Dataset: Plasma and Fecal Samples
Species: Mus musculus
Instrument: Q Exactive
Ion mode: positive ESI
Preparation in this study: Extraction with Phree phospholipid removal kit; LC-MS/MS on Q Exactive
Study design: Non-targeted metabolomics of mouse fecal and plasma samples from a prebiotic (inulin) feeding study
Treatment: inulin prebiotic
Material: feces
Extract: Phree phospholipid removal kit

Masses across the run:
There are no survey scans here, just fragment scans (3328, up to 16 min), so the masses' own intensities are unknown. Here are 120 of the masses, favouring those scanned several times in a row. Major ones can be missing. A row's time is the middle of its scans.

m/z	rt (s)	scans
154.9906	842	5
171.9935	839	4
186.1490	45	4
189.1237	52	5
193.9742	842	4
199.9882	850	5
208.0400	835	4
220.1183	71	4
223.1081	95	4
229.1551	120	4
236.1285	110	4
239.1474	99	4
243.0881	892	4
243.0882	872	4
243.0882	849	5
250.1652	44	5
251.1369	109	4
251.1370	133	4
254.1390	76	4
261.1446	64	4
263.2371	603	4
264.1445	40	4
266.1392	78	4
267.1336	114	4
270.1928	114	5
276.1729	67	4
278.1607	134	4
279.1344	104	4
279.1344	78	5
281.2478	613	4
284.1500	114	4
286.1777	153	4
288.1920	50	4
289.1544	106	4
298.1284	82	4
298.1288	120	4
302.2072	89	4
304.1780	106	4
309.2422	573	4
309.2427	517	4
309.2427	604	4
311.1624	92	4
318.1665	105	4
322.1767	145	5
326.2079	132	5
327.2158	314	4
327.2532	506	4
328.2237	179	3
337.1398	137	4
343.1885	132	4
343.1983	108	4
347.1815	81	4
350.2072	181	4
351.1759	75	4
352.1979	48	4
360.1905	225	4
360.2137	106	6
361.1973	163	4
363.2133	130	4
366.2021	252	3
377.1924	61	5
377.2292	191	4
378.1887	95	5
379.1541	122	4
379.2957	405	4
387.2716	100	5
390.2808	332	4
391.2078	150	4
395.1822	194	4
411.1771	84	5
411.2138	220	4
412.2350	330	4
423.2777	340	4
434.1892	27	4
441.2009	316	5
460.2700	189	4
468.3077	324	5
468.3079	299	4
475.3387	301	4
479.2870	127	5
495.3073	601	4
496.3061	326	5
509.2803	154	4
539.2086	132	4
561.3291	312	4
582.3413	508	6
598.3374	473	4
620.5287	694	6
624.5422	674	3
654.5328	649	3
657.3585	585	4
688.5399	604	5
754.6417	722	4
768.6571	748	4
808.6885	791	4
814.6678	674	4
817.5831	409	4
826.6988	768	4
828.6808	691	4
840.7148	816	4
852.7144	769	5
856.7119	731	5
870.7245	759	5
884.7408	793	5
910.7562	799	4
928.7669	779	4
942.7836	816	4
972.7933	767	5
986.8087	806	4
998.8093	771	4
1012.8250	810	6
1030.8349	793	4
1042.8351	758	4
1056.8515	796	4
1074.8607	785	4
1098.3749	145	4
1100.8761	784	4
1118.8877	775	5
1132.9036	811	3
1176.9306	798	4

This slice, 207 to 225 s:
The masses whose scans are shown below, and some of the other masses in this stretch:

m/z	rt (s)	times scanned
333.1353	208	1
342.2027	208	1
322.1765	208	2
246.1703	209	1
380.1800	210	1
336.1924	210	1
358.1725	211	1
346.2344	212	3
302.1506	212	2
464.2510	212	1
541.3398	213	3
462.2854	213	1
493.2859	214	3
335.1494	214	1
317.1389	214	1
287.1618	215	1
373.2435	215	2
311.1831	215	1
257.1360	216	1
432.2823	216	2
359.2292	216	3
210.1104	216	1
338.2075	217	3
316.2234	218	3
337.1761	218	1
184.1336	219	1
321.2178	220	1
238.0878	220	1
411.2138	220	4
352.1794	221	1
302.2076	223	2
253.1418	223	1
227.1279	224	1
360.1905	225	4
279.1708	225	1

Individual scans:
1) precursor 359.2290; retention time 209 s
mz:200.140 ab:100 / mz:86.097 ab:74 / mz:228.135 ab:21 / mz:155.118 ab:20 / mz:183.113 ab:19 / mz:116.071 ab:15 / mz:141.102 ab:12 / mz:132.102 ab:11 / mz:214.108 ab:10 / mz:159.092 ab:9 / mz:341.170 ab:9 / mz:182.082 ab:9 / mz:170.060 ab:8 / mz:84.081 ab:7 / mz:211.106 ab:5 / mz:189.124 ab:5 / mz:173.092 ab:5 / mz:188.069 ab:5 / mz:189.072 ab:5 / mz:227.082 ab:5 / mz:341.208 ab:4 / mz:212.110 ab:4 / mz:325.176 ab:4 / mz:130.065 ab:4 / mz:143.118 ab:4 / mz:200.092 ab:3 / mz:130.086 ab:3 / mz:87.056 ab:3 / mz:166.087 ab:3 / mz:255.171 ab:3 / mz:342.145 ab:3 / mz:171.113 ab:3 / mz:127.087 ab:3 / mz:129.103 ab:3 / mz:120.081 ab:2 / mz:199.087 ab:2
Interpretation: Best ion formula, uncertain: C16H31N4O5+. Another ion of the same compound would help confirm this.
Annotated peaks:
- 228.135 C10H18N3O3+ loss of C6H13NO2
- 214.108 C10H16NO4+ loss of C6H15N3O
- 200.140 C9H18N3O2+ loss of C7H13NO3
- 189.124 C8H17N2O3+ loss of C8H14N2O2
- 183.113 C9H15N2O2+ loss of C7H16N2O3
- 182.082 C9H12NO3+ loss of C7H19N3O2
- 173.092 C7H13N2O3+ loss of C9H18N2O2
- 170.060 C11H8NO+
- 159.092 C10H11N2+
- 155.118 C8H15N2O+
- 141.102 C7H13N2O+
- 132.102 C6H14NO2+
- 116.071 C5H10NO2+
- 86.097 C5H12N+
- 84.081 C5H10N+

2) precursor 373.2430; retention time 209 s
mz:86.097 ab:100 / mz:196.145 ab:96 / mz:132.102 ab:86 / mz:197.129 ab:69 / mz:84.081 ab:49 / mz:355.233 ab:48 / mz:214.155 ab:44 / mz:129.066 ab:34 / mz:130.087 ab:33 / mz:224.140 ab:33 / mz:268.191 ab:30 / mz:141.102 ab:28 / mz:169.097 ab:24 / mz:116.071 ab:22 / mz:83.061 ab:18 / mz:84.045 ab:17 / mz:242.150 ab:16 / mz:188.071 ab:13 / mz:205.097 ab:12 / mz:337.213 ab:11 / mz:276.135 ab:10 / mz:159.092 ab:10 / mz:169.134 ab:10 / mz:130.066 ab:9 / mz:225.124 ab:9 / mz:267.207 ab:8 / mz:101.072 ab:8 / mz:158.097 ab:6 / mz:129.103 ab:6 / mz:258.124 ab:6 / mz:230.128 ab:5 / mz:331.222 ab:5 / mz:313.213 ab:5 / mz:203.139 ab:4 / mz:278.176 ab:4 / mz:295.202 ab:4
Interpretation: Neutral losses: H2O to 355.233. Ranked ion formulas (unconfirmed): C17H33N4O5+ 0.79. If right, neutral C17H32N4O5, [M+H]+. Under C17H33N4O5+: assigned product ions: 355.233 C17H31N4O4+, 331.222 C16H31N2O5+, 313.213 C16H29N2O4+, 295.202 C16H27N2O3+, 278.176 C16H24NO3+, 268.191 C15H26NO3+, 267.207 C15H27N2O2+, 242.150 C11H20N3O3+, 225.124 C11H17N2O3+, 224.140 C11H18N3O2+, 214.155 C10H20N3O2+, 205.097 C11H13N2O2+, 203.139 C9H19N2O3+, 197.129 C10H17N2O2+, 196.145 C10H18N3O+, 188.071 C11H10NO2+, 169.134 C9H17N2O+, 169.097 C8H13N2O2+, 159.092 C10H11N2+, 158.097 C11H12N+, 141.102 C7H13N2O+, 132.102 C6H14NO2+, 130.087 C6H12NO2+, 130.066 C9H8N+, 129.103 C6H13N2O+, 129.066 C5H9N2O2+, 116.071 C5H10NO2+, 101.072 C4H9N2O+, 86.097 C5H12N+, 84.081 C5H10N+, 84.045 C4H6NO+, 83.061 C4H7N2+. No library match.

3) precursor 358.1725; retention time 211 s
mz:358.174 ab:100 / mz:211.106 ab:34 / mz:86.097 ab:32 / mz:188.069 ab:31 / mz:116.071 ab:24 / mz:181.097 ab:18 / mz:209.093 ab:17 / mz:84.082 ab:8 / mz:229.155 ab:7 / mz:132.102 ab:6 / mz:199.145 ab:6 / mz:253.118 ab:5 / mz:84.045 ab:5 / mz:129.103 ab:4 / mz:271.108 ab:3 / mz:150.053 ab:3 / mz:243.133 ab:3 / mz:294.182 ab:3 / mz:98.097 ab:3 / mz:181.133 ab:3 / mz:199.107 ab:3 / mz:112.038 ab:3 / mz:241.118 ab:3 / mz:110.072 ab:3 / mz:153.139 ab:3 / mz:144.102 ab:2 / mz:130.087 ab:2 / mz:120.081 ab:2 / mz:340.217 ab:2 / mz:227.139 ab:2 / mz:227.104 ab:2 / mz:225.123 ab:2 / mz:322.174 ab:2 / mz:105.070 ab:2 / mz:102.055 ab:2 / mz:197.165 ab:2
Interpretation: Best ion formula, uncertain: C17H25N3NaO4+. Another ion of the same compound would help confirm this.
Annotated peaks:
- 358.174 C17H25N3NaO4+ (precursor)
- 294.182 C15H24N3O3+ loss of C2HNaO
- 271.108 C15H15N2O3+
- 253.118 C12H17N2O4+ loss of C5H8NNa
- 243.133 C9H20N2NaO4+ loss of C8H5N
- 241.118 C11H17N2O4+ loss of C6H8NNa
- 229.155 C11H21N2O3+ loss of C6H4NNaO
- 227.139 C11H19N2O3+ loss of C6H6NNaO
- 227.104 C10H15N2O4+ loss of C7H10NNa
- 225.123 C11H17N2O3+ loss of C6H8NNaO
- 211.106 C8H16N2NaO3+ loss of C9H9NO
- 209.093 C10H13N2O3+ loss of C7H12NNaO
- 199.145 C10H19N2O2+ loss of C7H6NNaO2
- 199.107 C9H15N2O3+ loss of C8H10NNaO
- 197.165 C11H21N2O+ loss of C6H4NNaO3
- 188.069 C9H11NNaO2+ loss of C8H14N2O2
- 181.133 C10H17N2O+ loss of C7H8NNaO3
- 181.097 C9H13N2O2+ loss of C8H12NNaO2
- 153.139 C9H17N2+
- 150.053 C6H9NNaO2+
- 144.102 C7H14NO2+
- 132.102 C6H14NO2+
- 130.087 C6H12NO2+
- 129.103 C6H13N2O+
- 120.081 C8H10N+
- 116.071 C5H10NO2+
- 112.038 C3H7NNaO2+
- 110.072 C5H8N3+
- 105.070 C8H9+
- 102.055 C4H8NO2+
- 98.097 C6H12N+
- 86.097 C5H12N+
- 84.082 C5H10N+
- 84.045 C4H6NO+

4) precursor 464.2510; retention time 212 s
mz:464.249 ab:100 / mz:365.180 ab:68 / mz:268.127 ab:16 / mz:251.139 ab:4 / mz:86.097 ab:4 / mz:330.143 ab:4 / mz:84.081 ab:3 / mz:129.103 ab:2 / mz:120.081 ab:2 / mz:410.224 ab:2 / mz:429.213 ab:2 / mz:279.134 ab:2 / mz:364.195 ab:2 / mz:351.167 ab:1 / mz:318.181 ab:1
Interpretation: Ion C20H35N5NaO6+, likely [M+Na]+ of C20H35N5O6; structure open. Another ion of the same compound would help confirm this.
Annotated peaks:
- 464.249 C20H35N5NaO6+ (precursor)
- 365.180 C15H26N4NaO5+ loss of C5H9NO
- 251.139 C13H19N2O3+
- 86.097 C5H12N+
- 84.081 C5H10N+

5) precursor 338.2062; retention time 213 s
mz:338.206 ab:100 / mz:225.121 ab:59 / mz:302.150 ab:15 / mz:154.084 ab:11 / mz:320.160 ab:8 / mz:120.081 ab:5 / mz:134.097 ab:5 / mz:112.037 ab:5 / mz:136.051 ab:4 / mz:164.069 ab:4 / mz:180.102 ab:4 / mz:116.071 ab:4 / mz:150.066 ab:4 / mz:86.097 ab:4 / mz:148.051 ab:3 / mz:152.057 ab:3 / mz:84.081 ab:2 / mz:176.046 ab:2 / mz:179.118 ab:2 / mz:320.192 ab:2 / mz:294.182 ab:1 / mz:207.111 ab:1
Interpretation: Small ions: 134.097 C9H12N+, 120.081 C8H10N+, 116.071 C5H10NO2+, 86.097 C5H12N+. Formula: undetermined. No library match.

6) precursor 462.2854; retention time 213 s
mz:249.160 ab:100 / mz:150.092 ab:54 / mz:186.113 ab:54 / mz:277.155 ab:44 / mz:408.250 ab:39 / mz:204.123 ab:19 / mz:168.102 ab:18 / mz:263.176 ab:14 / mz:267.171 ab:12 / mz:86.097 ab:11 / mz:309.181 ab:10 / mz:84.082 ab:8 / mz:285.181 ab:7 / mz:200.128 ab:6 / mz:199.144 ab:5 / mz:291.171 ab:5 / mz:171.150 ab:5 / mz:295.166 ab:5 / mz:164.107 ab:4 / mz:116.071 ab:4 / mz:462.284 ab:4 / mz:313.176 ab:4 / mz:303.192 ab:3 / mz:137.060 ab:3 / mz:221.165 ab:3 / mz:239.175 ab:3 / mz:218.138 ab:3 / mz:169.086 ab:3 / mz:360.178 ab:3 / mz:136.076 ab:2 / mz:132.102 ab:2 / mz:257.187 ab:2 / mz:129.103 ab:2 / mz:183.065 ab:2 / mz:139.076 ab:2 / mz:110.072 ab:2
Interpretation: Small ions: 150.092 C9H12NO+, 86.097 C5H12N+, 84.082 C5H10N+. Formula: undetermined. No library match.

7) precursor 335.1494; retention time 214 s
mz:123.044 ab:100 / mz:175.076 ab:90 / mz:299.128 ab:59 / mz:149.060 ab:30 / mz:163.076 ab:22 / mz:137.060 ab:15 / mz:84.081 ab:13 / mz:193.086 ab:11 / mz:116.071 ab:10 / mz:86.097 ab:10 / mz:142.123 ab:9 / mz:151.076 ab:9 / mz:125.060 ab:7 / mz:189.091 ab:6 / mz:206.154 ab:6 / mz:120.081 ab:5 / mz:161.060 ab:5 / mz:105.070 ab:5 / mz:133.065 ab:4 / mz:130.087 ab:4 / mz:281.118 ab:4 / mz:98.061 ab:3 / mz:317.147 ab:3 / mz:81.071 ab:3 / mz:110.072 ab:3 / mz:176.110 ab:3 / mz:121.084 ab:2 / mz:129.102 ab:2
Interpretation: Neutral losses: 2 H2O to 299.128. Small ions: 142.123 C8H16NO+, 125.060 C7H9O2+, 123.044 C7H7O2+, 120.081 C8H10N+, 116.071 C5H10NO2+, 86.097 C5H12N+, 84.081 C5H10N+. Formula: undetermined. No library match.

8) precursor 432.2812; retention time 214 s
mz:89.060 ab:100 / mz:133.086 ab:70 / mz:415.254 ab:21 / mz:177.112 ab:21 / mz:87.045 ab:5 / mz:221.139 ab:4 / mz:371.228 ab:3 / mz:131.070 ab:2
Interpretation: [M+NH4]+ of C18H38O10, probably Nonaethylene glycol, OCCOCCOCCOCCOCCOCCOCCOCCOCCO. Likely class: Organooxygen compounds.
Chance of each structure for C18H38O10 [M+NH4]+:
- Nonaethylene glycol, OCCOCCOCCOCCOCCOCCOCCOCCOCCO: 0.88
- something else: 0.12
Annotated peaks:
- 415.254 C18H39O10+ loss of NH3
- 177.112 C8H17O4+
- 133.086 C6H13O3+
- 89.060 C4H9O2+
- 87.045 C4H7O2+

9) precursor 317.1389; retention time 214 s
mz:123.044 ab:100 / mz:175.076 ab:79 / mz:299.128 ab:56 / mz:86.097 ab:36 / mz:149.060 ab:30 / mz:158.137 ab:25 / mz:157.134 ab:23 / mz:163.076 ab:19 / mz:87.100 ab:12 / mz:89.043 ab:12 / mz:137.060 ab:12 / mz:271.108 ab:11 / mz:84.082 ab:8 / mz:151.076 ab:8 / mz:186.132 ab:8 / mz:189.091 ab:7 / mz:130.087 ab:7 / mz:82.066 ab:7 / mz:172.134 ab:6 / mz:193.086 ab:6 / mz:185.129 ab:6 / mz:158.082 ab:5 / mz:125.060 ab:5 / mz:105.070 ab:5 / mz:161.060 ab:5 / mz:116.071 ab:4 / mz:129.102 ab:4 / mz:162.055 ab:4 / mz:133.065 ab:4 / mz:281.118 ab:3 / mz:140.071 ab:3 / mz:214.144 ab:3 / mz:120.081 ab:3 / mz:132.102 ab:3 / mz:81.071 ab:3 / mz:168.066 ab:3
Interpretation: Neutral losses: H2O to 299.128. Small ions: 158.082 C7H12NO3+, 157.134 C8H17N2O+, 130.087 C6H12NO2+, 125.060 C7H9O2+, 123.044 C7H7O2+, 86.097 C5H12N+, 84.082 C5H10N+, 82.066 C5H8N+. Commonly read as 86.097 (leucine or isoleucine immonium), though other structures fit. Formula: undetermined. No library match.

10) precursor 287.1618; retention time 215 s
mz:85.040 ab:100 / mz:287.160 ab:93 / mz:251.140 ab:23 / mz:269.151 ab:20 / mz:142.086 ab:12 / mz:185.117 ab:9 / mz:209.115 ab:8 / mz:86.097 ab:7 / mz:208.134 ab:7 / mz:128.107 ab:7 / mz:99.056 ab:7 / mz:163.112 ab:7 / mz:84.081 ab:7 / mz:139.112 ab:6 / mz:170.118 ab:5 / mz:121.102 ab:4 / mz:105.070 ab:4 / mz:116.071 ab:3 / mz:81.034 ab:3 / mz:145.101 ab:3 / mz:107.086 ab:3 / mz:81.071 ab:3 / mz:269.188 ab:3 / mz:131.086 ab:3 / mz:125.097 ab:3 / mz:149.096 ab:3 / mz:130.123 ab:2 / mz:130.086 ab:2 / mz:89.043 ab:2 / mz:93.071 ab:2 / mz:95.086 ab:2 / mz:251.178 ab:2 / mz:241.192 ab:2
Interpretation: Best ion formula, uncertain: C13H23N2O5+.
Annotated peaks:
- 287.160 C13H23N2O5+ (precursor)
- 269.151 C13H21N2O4+ loss of H2O
- 251.140 C13H19N2O3+ loss of 2 H2O
- 208.134 C12H18NO2+ loss of CH5NO3
- 185.117 C10H17O3+ loss of C3H6N2O2
- 170.118 C9H16NO2+ loss of C4H7NO3
- 163.112 C11H15O+ loss of C2H8N2O4
- 142.086 C7H12NO2+ loss of C6H11NO3
- 139.112 C9H15O+ loss of C4H8N2O4
- 128.107 C7H14NO+ loss of C6H9NO4
- 121.102 C9H13+ loss of C4H10N2O5
- 99.056 C4H7N2O+ loss of C9H16O4
- 86.097 C5H12N+
- 85.040 C3H5N2O+
- 84.081 C5H10N+

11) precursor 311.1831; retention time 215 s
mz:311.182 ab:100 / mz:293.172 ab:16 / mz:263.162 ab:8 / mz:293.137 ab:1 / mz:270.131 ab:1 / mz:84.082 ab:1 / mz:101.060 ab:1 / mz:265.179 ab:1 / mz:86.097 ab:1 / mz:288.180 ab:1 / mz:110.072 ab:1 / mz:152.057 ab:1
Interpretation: Best ion formula, uncertain: C15H28NaO5+.
Annotated peaks:
- 311.182 C15H28NaO5+ (precursor)
- 293.172 C15H26NaO4+ loss of H2O
- 265.179 C14H26NaO3+ loss of CH2O2
- 263.162 C14H24NaO3+ loss of CH4O2
- 101.060 C5H9O2+

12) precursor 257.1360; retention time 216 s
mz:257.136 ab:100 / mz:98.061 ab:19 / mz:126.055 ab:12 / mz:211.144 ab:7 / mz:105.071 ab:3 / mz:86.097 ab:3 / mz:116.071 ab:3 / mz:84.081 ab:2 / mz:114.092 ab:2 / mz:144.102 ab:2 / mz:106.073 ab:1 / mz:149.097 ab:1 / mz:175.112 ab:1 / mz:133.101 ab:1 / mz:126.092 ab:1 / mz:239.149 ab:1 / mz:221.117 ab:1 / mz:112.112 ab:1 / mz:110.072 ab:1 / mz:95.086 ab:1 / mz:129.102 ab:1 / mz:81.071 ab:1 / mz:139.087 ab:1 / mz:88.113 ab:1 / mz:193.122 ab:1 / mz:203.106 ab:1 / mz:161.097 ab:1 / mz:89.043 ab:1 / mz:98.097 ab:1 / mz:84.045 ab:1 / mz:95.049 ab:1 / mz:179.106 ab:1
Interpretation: Small ions: 133.101 C10H13+, 126.092 C7H12NO+, 114.092 C6H12NO+, 105.071 C8H9+, 98.061 C5H8NO+, 86.097 C5H12N+, 84.081 C5H10N+. Commonly read as 86.097 (leucine or isoleucine immonium), though other structures fit. Formula: undetermined. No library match.

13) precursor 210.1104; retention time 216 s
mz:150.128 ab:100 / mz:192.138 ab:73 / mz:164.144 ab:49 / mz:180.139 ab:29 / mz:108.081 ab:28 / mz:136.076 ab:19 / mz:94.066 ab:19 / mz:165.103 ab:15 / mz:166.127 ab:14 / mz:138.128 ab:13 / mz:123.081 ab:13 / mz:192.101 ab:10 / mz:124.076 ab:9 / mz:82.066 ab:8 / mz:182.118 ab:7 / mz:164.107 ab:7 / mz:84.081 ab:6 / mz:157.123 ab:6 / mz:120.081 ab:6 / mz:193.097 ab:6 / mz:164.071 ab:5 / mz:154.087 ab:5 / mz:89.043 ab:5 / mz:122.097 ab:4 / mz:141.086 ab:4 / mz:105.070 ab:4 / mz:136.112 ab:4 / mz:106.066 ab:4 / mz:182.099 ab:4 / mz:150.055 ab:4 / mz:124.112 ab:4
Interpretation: Composition C9H17NNaO3+; not identified further. Another ion of the same compound would help confirm this.

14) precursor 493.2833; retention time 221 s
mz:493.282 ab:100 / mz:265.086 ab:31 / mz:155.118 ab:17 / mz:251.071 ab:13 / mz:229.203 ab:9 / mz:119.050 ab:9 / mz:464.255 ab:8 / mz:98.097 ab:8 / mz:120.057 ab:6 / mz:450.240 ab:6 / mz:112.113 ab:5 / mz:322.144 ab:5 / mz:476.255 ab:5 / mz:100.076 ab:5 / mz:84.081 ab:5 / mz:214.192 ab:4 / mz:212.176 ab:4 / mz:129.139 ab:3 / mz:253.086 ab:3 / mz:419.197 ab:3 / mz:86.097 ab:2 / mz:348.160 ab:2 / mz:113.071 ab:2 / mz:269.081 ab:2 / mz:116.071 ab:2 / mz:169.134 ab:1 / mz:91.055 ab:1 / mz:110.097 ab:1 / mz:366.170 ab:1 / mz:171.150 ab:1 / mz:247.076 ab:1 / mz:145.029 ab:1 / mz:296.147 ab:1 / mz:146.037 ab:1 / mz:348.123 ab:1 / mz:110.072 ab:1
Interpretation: [M+H]+ of C28H36N4O4; a weak lead is O=C1C2c3cc(ccc3OC2c2ccc(O)cc2)C2CC(O)=NCCCN1CCCCNCCCN2 or something close to it. Likely class: 2-arylbenzofuran flavonoids.
Chance of each structure for C28H36N4O4 [M+H]+:
- O=C1C2c3cc(ccc3OC2c2ccc(O)cc2)C2CC(O)=NCCCN1CCCCNCCCN2: 0.35
- O=C1CC2NCCCNCCCCN(CCCN1)C(=O)C=Cc1ccc(O)c(c1)Oc1ccc2cc1: 0.12
- O=C1CC2NCCCNCCCCN(CCCN1)C(=O)C1c3c(cccc32)OC1c1ccc(O)cc1: 0.11
- O=C1CC2NCCCCNCCCN(CCCN1)C(=O)C1c3cc2ccc3OC1c1ccc(O)cc1: 0.06
- something else: 0.36
Annotated peaks:
- 493.282 C28H37N4O4+ (precursor)
- 476.255 C28H34N3O4+ loss of NH3
- 464.255 C27H34N3O4+ loss of CH3N
- 450.240 C26H32N3O4+ loss of C2H5N
- 419.197 C25H27N2O4+ loss of C3H10N2
- 348.160 C22H22NO3+ loss of C6H15N3O
- 322.144 C20H20NO3+ loss of C8H17N3O
- 269.081 C16H13O4+
- 265.086 C17H13O3+
- 253.086 C16H13O3+
- 251.071 C16H11O3+
- 229.203 C11H25N4O+
- 214.192 C11H24N3O+
- 212.176 C11H22N3O+
- 169.134 C9H17N2O+
- 155.118 C8H15N2O+
- 129.139 C7H17N2+
- 120.057 C8H8O+•
- 119.050 C8H7O+
- 116.071 C5H10NO2+
- 113.071 C5H9N2O+
- 112.113 C7H14N+
- 110.097 C7H12N+
- 100.076 C5H10NO+
- 98.097 C6H12N+
- 91.055 C7H7+
- 86.097 C5H12N+
- 84.081 C5H10N+

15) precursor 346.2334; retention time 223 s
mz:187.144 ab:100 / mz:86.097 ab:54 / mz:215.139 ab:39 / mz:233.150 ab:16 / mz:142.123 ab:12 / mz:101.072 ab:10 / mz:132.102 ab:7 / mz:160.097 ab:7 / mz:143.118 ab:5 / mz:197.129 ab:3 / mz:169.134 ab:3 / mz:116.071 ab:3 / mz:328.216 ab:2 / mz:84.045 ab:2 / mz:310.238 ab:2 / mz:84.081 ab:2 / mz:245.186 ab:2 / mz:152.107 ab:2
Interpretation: Ion C16H32N3O5+, likely [M+H]+ of C16H31N3O5; structure open. Likely class: Polypeptides.
Chance of each structure for C16H31N3O5 [M+H]+:
- Thr-Ile-Ile, CCC(C)C(NC(=O)C(NC(=O)C(N)C(C)O)C(C)CC)C(=O)O: 0.13
- Thr-Ile-Leu, CCC(C)C(NC(=O)C(N)C(C)O)C(=O)NC(CC(C)C)C(=O)O: 0.07
- Thr-Leu-Ile, CCC(C)C(NC(=O)C(CC(C)C)NC(=O)C(N)C(C)O)C(=O)O: 0.05
- something else: 0.75
Annotated peaks:
- 233.150 C10H21N2O4+ loss of C6H11NO
- 215.139 C10H19N2O3+ loss of C6H13NO2
- 187.144 C9H19N2O2+ loss of C7H13NO3
- 160.097 C7H14NO3+ loss of C9H18N2O2
- 143.118 C7H15N2O+
- 142.123 C8H16NO+
- 132.102 C6H14NO2+
- 101.072 C4H9N2O+
- 86.097 C5H12N+

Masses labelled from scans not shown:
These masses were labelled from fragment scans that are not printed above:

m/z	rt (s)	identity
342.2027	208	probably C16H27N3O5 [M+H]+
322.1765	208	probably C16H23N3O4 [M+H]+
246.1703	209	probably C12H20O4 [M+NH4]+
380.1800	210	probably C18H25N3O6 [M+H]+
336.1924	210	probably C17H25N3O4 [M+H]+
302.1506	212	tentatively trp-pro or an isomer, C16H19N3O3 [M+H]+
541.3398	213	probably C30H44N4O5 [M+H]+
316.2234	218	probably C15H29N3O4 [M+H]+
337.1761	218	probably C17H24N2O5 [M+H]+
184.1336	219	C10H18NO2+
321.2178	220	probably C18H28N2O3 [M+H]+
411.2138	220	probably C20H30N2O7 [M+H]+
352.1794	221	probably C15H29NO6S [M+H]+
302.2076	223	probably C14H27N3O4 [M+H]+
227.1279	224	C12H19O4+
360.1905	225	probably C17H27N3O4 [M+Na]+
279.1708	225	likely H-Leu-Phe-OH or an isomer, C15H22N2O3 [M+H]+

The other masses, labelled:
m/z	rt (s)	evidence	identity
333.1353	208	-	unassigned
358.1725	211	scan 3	tentatively C17H25N3NaO4+
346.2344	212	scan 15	probably C16H31N3O5 [M+H]+
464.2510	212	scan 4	probably C20H35N5O6 [M+Na]+
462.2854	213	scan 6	unassigned
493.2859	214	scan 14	tentatively O=C1C2c3cc(ccc3OC2c2ccc(O)cc2)C2CC(O)=NCCCN1CCCCNCCCN2 or an isomer, C28H36N4O4 [M+H]+
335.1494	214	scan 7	unassigned
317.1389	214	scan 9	unassigned
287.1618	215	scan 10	tentatively C13H23N2O5+
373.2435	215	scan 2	unassigned
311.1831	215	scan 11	tentatively C15H28NaO5+
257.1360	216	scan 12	unassigned
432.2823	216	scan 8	likely Nonaethylene glycol, C18H38O10 [M+NH4]+, usually a lab contaminant
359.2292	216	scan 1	tentatively C16H31N4O5+
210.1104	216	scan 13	probably C9H17NNaO3+
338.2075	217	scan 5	unassigned
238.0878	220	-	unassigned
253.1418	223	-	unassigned